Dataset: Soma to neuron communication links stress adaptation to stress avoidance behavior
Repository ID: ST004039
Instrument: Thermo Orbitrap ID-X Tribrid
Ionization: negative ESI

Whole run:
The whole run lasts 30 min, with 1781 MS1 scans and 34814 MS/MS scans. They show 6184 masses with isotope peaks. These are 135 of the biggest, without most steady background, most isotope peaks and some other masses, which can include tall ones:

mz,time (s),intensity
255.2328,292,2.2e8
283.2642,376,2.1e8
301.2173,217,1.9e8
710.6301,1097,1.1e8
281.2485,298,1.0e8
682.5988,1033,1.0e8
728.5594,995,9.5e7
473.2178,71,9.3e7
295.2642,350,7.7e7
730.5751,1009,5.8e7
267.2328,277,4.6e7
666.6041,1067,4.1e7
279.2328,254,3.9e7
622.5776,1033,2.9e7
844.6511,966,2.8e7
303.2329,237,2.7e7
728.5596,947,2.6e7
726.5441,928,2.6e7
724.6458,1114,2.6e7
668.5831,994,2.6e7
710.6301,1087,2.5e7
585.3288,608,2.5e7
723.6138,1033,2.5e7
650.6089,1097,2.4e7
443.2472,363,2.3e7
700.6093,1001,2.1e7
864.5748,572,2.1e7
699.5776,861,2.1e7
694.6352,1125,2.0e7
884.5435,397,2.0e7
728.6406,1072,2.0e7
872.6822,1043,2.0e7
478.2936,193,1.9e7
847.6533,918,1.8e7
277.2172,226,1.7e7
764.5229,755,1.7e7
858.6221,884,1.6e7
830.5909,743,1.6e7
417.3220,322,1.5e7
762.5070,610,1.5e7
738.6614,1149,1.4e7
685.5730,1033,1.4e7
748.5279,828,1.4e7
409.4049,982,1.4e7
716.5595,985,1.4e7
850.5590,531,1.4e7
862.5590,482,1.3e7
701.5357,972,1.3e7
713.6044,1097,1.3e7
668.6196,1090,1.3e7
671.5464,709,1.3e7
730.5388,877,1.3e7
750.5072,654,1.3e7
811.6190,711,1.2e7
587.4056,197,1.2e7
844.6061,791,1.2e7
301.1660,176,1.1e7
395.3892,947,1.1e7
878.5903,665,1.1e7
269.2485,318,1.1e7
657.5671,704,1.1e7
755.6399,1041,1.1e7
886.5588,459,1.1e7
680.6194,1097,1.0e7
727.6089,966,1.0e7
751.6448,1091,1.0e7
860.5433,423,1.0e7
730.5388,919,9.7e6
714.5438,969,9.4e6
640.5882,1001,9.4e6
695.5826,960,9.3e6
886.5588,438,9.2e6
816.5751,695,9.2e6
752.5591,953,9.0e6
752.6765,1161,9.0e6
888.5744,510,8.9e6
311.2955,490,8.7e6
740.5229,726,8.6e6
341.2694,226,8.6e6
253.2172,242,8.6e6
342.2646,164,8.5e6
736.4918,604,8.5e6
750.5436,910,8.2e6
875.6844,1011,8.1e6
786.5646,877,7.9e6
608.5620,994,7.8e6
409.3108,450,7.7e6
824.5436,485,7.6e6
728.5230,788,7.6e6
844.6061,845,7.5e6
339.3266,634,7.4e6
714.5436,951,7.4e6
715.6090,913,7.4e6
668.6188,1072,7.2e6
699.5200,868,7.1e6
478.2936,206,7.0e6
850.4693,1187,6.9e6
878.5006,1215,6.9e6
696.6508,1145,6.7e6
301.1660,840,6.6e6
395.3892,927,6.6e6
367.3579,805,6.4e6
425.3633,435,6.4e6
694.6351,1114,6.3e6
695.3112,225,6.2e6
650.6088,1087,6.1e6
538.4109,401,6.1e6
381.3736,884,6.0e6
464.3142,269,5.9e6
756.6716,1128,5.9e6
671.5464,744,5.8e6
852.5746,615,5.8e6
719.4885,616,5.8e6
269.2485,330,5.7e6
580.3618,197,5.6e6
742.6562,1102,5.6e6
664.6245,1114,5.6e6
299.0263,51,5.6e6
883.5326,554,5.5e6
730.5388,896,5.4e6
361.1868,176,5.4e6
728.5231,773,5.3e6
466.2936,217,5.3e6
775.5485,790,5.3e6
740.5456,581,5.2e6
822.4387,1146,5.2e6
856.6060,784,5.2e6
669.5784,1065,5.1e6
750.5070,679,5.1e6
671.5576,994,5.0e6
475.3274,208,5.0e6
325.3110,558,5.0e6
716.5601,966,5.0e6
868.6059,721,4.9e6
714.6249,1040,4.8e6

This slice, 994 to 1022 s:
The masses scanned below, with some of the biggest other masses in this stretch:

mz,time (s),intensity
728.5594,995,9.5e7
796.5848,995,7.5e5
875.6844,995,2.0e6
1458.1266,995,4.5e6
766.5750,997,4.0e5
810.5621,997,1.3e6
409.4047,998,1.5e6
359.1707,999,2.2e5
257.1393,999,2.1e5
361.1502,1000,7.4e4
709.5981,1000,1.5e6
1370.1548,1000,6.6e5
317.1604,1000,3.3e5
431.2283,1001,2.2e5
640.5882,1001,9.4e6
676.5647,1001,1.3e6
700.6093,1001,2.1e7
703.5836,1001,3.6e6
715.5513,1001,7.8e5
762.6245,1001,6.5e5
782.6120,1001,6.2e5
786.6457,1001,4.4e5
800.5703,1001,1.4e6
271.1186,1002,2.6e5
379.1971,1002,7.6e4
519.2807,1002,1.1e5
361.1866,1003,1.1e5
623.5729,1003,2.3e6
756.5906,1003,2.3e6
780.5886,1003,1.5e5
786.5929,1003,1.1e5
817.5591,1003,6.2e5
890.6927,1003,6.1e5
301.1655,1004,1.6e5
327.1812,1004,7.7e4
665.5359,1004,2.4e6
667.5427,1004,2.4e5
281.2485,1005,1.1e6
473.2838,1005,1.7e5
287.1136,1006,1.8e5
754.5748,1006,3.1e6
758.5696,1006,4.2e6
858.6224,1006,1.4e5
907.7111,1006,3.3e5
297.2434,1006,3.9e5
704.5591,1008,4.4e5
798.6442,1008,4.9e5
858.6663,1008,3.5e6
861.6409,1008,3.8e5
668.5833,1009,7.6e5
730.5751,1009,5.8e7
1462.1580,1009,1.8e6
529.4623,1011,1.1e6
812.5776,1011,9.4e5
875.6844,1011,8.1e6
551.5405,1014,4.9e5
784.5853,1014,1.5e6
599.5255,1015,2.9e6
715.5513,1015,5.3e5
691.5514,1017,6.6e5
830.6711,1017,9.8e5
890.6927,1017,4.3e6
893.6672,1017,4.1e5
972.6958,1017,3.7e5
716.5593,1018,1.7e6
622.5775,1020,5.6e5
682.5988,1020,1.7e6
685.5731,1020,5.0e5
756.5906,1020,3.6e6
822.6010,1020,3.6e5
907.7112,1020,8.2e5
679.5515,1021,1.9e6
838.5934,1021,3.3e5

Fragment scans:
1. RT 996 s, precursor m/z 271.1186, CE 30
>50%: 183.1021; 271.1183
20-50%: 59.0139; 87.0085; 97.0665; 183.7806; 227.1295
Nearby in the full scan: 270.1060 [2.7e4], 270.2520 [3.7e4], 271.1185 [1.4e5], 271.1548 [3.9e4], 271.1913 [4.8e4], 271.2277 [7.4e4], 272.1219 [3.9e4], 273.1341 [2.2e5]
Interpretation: Ion formula C13H19O6-; adduct and structure open. (p = 0.99).
Peak assignments: 271.1183 precursor | 227.1295 C12H19O4- loss of CO2 | 183.1021 C10H15O3- loss of C3H4O3 | 97.0665 C6H9O- loss of C7H10O5 | 87.0085 C3H3O3- loss of C10H16O3 | 59.0139 C2H3O2-

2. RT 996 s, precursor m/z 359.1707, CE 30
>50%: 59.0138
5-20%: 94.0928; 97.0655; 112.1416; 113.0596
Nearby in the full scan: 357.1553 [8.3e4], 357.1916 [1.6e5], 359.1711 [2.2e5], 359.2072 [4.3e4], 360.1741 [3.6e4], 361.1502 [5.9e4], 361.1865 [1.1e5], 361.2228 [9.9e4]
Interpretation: Ion formula C17H27O8-; adduct and structure open. (p = 0.92).
Peak assignments: 97.0655 C6H9O- | 59.0138 C2H3O2-

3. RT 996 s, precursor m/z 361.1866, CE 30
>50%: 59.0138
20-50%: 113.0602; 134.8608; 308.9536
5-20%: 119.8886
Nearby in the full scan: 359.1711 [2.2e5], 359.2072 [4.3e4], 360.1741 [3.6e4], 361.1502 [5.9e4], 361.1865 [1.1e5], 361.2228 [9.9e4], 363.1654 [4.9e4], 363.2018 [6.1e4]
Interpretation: Ion formula C17H29O8-; adduct and structure open. (p = 0.95).
Peak assignments: 113.0602 C6H9O2- | 59.0138 C2H3O2-

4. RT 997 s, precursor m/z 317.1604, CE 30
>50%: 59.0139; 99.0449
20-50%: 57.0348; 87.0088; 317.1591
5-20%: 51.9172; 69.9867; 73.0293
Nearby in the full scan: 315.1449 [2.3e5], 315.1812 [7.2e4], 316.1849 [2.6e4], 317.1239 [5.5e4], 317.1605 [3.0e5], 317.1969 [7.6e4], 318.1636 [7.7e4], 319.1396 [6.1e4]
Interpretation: Ion formula C15H25O7-; adduct and structure open. (p = 0.92).
Peak assignments: 317.1591 precursor | 99.0449 C5H7O2- | 87.0088 C3H3O3- | 73.0293 C3H5O2- | 59.0139 C2H3O2- | 57.0348 C3H5O-

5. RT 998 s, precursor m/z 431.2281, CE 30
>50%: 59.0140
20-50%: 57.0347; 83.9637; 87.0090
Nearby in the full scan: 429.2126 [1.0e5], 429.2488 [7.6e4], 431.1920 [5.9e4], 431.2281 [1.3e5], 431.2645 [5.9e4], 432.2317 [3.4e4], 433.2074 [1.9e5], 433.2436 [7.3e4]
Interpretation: Ion formula C21H35O9-; adduct and structure open. (p = 0.91).
Peak assignments: 87.0090 C3H3O3- | 59.0140 C2H3O2- | 57.0347 C3H5O-

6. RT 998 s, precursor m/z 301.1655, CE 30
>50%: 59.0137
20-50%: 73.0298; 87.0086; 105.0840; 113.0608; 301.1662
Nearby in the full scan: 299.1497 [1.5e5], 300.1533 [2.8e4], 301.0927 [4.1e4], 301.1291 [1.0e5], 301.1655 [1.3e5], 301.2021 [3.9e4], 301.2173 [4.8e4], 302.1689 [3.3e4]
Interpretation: Ion formula C15H25O6-; adduct and structure open. (p = 1.00).
Peak assignments: 301.1662 precursor | 113.0608 C6H9O2- loss of C9H16O4 | 87.0086 C3H3O3- | 73.0298 C3H5O2- | 59.0137 C2H3O2-

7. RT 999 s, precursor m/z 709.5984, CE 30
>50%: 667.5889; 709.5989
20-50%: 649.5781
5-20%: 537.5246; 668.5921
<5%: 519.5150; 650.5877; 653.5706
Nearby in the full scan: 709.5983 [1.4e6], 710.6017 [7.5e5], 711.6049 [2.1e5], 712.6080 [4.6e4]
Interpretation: Ion formula C43H81O7-; adduct and structure open. (p = 0.98).
Peak assignments: 709.5989 precursor | 667.5889 C41H79O6- loss of C2H2O | 649.5781 C41H77O5- loss of C2H4O2 | 537.5246 C35H69O3- loss of C8H12O4

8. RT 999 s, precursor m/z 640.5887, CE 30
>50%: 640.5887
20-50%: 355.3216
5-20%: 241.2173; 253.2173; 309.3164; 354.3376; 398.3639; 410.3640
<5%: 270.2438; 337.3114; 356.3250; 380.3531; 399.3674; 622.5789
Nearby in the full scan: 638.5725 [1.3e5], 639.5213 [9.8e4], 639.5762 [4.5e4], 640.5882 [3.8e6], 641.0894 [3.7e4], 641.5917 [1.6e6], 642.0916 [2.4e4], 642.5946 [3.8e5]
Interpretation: Ion formula C39H78NO5-; adduct and structure open. (p = 1.00). Likely class: Sphingolipids.
Peak assignments: 640.5887 precursor | 622.5789 C39H76NO4- loss of H2O | 410.3640 C25H48NO3- | 398.3639 C24H48NO3- | 380.3531 C24H46NO2- | 355.3216 C22H43O3- | 354.3376 C22H44NO2- | 337.3114 C22H41O2- | 309.3164 C21H41O- | 270.2438 C16H32NO2- | 253.2173 C16H29O2- | 241.2173 C15H29O2-

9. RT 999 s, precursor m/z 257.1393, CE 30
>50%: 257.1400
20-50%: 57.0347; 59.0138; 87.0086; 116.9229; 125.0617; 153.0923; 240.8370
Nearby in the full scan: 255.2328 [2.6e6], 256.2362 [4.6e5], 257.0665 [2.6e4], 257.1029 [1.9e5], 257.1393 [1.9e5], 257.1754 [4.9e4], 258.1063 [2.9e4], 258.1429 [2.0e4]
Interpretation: Ion formula C13H21O5-; adduct and structure open. (p = 0.99).
Peak assignments: 257.1400 precursor | 153.0923 C9H13O2- loss of C4H8O3 | 125.0617 C7H9O2- loss of C6H12O3 | 87.0086 C3H3O3- loss of C10H18O2 | 59.0138 C2H3O2- loss of C11H18O3 | 57.0347 C3H5O-

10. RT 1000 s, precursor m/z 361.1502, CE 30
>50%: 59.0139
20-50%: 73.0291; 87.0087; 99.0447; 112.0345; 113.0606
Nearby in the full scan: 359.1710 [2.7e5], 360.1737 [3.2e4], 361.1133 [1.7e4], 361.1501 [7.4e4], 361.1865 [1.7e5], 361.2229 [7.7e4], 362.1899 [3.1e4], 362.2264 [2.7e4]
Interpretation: Ion formula C16H25O9-; adduct and structure open. (p = 0.97).
Peak assignments: 113.0606 C6H9O2- | 99.0447 C5H7O2- | 87.0087 C3H3O3- | 73.0291 C3H5O2- | 59.0139 C2H3O2-

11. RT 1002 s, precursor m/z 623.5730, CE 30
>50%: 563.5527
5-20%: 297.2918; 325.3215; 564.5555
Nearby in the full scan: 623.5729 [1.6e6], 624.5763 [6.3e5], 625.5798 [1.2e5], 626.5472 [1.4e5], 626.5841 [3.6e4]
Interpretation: Ion formula C38H75N2O4-; adduct and structure open. (p = 0.98).
Peak assignments: 563.5527 C36H71N2O2- loss of C2H4O2 | 325.3215 C20H41N2O- | 297.2918 C18H37N2O-

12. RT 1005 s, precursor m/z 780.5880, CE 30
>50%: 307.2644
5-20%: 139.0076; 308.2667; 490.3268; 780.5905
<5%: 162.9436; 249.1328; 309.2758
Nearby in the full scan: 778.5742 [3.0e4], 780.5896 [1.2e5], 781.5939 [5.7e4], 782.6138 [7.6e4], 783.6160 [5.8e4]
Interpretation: Best ion formula, uncertain: C45H83NO7P-. A better scan would help confirm this. (p = 0.70).
Peak assignments: 780.5905 precursor | 307.2644 C20H35O2- | 162.9436 C3O6P-

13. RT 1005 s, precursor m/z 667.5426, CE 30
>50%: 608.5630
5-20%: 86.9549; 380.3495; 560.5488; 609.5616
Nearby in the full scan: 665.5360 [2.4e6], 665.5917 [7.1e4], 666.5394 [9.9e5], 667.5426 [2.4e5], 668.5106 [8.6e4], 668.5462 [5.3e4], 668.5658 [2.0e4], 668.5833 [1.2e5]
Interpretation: Reads as inorganic or metal-containing ion. (p = 0.80)

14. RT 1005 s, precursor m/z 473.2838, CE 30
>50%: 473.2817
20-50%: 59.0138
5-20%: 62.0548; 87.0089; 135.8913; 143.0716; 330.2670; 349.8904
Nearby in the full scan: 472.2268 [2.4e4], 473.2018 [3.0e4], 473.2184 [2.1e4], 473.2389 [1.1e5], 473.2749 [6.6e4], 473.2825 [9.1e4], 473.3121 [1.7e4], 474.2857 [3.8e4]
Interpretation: Formula candidates: C27H41N2O3S-, score 0.47. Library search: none. The spectrum may be mixed.

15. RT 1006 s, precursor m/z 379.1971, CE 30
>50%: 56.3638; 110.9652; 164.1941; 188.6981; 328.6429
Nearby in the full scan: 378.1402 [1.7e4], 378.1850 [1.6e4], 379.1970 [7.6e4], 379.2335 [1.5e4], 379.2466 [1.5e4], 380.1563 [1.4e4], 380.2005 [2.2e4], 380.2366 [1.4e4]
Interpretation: Best ion formula, uncertain: C17H31O9-. A better scan would help confirm this. Some main peaks are unassigned, so the spectrum may be mixed.

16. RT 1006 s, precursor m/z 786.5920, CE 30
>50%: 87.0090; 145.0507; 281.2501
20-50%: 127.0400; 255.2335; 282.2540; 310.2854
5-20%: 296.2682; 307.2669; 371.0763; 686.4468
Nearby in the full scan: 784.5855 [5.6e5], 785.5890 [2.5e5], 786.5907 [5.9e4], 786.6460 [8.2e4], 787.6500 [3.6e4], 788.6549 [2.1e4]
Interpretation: Best ion formula, uncertain: C44H83NO8P-. The selected precursor is its M+2 isotope peak. (p = 0.57) The spectrum may be mixed.

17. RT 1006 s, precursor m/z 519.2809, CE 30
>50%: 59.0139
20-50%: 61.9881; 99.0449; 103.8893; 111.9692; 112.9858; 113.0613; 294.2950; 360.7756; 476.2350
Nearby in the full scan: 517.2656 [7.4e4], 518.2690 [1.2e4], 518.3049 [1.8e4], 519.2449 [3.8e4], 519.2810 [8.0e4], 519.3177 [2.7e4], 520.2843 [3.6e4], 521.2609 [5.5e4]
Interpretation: Best ion formula, uncertain: C25H43O11-. A better scan would help confirm this. Some main peaks are unassigned, so the spectrum may be mixed.

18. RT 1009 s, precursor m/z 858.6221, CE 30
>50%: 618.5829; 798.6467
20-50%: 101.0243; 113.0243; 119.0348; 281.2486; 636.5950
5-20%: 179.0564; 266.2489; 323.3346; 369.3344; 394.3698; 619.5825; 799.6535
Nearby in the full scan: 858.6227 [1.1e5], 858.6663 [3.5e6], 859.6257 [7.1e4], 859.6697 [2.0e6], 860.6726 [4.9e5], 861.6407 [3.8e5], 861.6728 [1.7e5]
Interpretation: Best ion formula, uncertain: C47H89NO10P-. The call may need more than this one scan. (p = 0.63) The spectrum may be mixed.
Peak assignments: 636.5950 C40H78NO4- | 619.5825 C44H75O- | 618.5829 C40H76NO3- | 394.3698 C25H48NO2- | 281.2486 C18H33O2- | 266.2489 C17H32NO- | 179.0564 C6H11O6- | 119.0348 C4H7O4- | 113.0243 C5H5O3- | 101.0243 C4H5O3-

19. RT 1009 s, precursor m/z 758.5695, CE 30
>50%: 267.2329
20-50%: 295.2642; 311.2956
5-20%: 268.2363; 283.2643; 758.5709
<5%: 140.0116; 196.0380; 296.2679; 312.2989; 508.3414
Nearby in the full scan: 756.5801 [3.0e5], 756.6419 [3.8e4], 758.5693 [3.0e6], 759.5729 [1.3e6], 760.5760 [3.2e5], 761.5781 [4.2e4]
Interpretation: Level 3: PE 17:1_20:0 | C42H82NO8P | [M-H]-.
Peak assignments: 758.5709 precursor | 508.3414 C25H51NO7P- | 311.2956 C20H39O2- | 295.2642 C19H35O2- | 283.2643 C18H35O2- | 267.2329 C17H31O2- | 140.0116 C2H7NO4P-

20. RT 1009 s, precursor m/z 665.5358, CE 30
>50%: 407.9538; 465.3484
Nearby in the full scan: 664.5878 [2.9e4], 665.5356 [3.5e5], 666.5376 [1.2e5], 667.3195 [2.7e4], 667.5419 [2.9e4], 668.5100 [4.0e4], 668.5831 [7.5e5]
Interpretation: Reads as inorganic or metal-containing ion. A better scan would help confirm this. (p = 0.78)

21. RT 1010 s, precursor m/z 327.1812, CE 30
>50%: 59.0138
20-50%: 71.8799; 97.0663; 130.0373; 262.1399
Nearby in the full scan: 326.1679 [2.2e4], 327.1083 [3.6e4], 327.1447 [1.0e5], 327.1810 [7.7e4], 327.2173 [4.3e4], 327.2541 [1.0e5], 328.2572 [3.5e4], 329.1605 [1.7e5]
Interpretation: Best ion formula, uncertain: C17H27O6-. (p = 0.86) The spectrum may be mixed.
Peak assignments: 97.0663 C6H9O- | 59.0138 C2H3O2-

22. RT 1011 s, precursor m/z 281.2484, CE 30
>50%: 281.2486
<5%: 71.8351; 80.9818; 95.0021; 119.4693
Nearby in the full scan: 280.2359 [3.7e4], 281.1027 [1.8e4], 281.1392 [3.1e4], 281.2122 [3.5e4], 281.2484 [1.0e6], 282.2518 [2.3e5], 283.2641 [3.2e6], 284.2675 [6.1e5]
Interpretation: Ion formula C18H33O2-; adduct and structure open. May be an in-source fragment.

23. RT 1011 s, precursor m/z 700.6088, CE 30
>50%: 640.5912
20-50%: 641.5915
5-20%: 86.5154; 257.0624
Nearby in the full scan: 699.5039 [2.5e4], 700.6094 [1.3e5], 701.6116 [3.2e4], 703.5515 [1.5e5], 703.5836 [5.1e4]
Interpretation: Ion formula C41H82NO7-; adduct and structure open.

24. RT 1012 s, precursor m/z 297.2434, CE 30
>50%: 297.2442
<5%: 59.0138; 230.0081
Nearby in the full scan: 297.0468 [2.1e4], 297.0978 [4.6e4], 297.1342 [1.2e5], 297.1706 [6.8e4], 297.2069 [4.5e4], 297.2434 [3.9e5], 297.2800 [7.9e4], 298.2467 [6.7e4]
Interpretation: Best ion formula, uncertain: C18H33O3-. A better scan would help confirm this. (p = 0.88).
Peak assignments: 297.2442 precursor | 59.0138 C2H3O2-

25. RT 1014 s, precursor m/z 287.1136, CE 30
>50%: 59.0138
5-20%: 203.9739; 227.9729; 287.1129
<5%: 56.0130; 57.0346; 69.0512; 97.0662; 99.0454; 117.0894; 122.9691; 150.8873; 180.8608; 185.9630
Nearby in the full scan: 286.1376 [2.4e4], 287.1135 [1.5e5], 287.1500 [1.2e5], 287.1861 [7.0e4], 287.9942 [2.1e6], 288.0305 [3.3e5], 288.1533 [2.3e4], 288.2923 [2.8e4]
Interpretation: Best ion formula, uncertain: C13H19O7-. (p = 0.56) The spectrum may be mixed.
Peak assignments: 287.1129 precursor | 59.0138 C2H3O2-

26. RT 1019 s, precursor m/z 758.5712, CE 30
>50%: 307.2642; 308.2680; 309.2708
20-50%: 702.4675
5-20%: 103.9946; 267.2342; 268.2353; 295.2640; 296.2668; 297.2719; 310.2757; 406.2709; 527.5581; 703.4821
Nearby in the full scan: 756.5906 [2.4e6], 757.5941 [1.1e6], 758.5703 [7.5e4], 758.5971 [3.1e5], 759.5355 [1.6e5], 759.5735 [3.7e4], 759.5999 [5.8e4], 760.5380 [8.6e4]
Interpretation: Ion formula C42H81NO8P-; adduct and structure open. A better scan would help confirm this. The spectrum may be mixed.

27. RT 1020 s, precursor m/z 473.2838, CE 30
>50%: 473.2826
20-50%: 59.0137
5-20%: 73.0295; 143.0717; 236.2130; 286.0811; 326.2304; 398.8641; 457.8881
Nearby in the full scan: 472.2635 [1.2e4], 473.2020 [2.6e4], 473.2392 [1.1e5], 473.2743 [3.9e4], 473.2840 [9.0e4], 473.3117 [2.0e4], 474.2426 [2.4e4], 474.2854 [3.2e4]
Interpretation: Formula: undetermined. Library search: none. The spectrum may be mixed.

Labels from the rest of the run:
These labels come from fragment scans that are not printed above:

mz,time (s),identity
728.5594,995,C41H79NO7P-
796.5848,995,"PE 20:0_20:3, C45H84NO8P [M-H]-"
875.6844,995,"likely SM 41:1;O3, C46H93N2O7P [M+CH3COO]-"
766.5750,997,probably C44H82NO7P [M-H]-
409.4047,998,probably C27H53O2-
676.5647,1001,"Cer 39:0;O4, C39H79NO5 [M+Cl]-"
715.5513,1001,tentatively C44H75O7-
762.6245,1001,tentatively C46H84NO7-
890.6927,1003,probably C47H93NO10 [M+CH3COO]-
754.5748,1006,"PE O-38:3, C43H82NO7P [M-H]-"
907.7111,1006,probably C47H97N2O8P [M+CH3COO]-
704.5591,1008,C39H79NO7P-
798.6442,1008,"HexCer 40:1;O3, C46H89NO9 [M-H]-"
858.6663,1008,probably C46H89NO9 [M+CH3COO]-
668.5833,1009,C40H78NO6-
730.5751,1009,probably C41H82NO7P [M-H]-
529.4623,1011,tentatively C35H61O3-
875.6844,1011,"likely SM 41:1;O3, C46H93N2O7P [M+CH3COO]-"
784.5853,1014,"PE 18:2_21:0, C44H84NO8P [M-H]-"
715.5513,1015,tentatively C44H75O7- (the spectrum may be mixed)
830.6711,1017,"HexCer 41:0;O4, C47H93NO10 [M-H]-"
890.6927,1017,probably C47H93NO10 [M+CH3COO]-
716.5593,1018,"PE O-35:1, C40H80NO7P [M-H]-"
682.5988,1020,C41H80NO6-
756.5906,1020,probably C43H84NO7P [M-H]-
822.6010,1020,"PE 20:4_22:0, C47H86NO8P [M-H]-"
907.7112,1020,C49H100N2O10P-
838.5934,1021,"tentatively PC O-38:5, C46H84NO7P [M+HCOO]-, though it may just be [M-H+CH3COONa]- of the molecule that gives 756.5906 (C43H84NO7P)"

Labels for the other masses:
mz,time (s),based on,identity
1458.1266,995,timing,probably [2M-H]- of the molecule that gives 728.5594 (C41H80NO7P)
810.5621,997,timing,probably [M-H+CH3COONa]- of the molecule that gives 728.5594 (C41H80NO7P)
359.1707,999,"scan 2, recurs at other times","C17H27O8- (perhaps background, or a peak's tail)"
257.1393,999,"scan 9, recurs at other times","C13H21O5- (perhaps background, or a peak's tail)"
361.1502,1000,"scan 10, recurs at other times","C16H25O9- (perhaps background, or a peak's tail)"
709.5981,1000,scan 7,C43H81O7-
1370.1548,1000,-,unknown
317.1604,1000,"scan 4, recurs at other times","C15H25O7- (perhaps background, or a peak's tail)"
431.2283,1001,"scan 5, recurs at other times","C21H35O9- (perhaps background, or a peak's tail)"
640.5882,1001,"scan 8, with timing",probably [M-H]- of the molecule that gives 676.5647 (Cer 39:0;O4)
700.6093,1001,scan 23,probably C41H82NO7-
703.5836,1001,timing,probably [M+NO3]- of the molecule that gives 676.5647 (Cer 39:0;O4)
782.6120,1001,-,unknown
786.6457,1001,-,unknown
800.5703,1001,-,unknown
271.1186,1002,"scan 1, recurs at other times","C13H19O6- (perhaps background, or a peak's tail)"
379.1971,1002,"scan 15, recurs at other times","tentatively C17H31O9- (the spectrum may be mixed) (perhaps background, or a peak's tail)"
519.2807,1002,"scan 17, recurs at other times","tentatively C25H43O11- (the spectrum may be mixed) (perhaps background, or a peak's tail)"
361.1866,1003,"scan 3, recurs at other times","C17H29O8- (perhaps background, or a peak's tail)"
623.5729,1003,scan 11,C38H75N2O4-
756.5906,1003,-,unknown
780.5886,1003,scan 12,tentatively C45H83NO7P-
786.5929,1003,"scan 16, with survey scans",probably an isotope peak of 784.5853
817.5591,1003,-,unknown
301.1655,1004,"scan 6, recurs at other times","C15H25O6- (perhaps background, or a peak's tail)"
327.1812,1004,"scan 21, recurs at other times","tentatively C17H27O6- (the spectrum may be mixed) (perhaps background, or a peak's tail)"
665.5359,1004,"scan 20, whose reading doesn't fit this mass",unknown
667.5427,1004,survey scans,probably an isotope peak of 665.5359
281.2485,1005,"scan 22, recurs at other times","probably C18H33O2- (perhaps background, or a peak's tail)"
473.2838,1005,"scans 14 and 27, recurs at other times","unknown (perhaps background, or a peak's tail)"
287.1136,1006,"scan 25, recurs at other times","tentatively C13H19O7- (the spectrum may be mixed) (perhaps background, or a peak's tail)"
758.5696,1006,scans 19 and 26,"PE 17:1_20:0, C42H82NO8P [M-H]-"
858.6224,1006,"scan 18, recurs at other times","tentatively C47H89NO10P- (the spectrum may be mixed) (perhaps background, or a peak's tail)"
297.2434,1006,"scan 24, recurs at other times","tentatively C18H33O3- (perhaps background, or a peak's tail)"
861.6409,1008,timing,probably [M+NO3]- of the molecule that gives 798.6442 (HexCer 40:1;O3)
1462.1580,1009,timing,probably [2M-H]- of the molecule that gives 730.5751 (C41H82NO7P)
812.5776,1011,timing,probably [M-H+CH3COONa]- of the molecule that gives 730.5751 (C41H82NO7P)
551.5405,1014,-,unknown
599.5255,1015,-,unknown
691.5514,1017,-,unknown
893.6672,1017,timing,probably [M+NO3]- of the molecule that gives 830.6711 (HexCer 41:0;O4)
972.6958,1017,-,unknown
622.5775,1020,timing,probably [M-H]- of the molecule that gives 682.5988 (C39H77NO4)
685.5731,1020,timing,probably [M+NO3]- of the molecule that gives 682.5988 (C39H77NO4)
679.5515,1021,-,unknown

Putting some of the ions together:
- At 995 s, 3 masses probably come from one molecule, C41H80NO7P: 728.5594 [M-H]-, 810.5621 [M-H+CH3COONa]- and 1458.1266 [2M-H]-.
- At 1001 s, 3 masses probably come from one molecule, Cer 39:0;O4 (C39H79NO5): 676.5647 [M+Cl]-, 640.5882 [M-H]- and 703.5836 [M+NO3]-.
- At 1008 s, 2 masses probably come from one molecule, HexCer 40:1;O3 (C46H89NO9): 798.6442 [M-H]- and 861.6409 [M+NO3]-.
- At 1009 s, 3 masses probably come from one molecule, C41H82NO7P: 730.5751 [M-H]-, 812.5776 [M-H+CH3COONa]- and 1462.1580 [2M-H]-.
- At 1017 s, 2 masses probably come from one molecule, HexCer 41:0;O4 (C47H93NO10): 830.6711 [M-H]- and 893.6672 [M+NO3]-.
- At 1020 s, 3 masses probably come from one molecule, C39H77NO4: 682.5988 [M+CH3COO]-, 622.5775 [M-H]- and 685.5731 [M+NO3]-.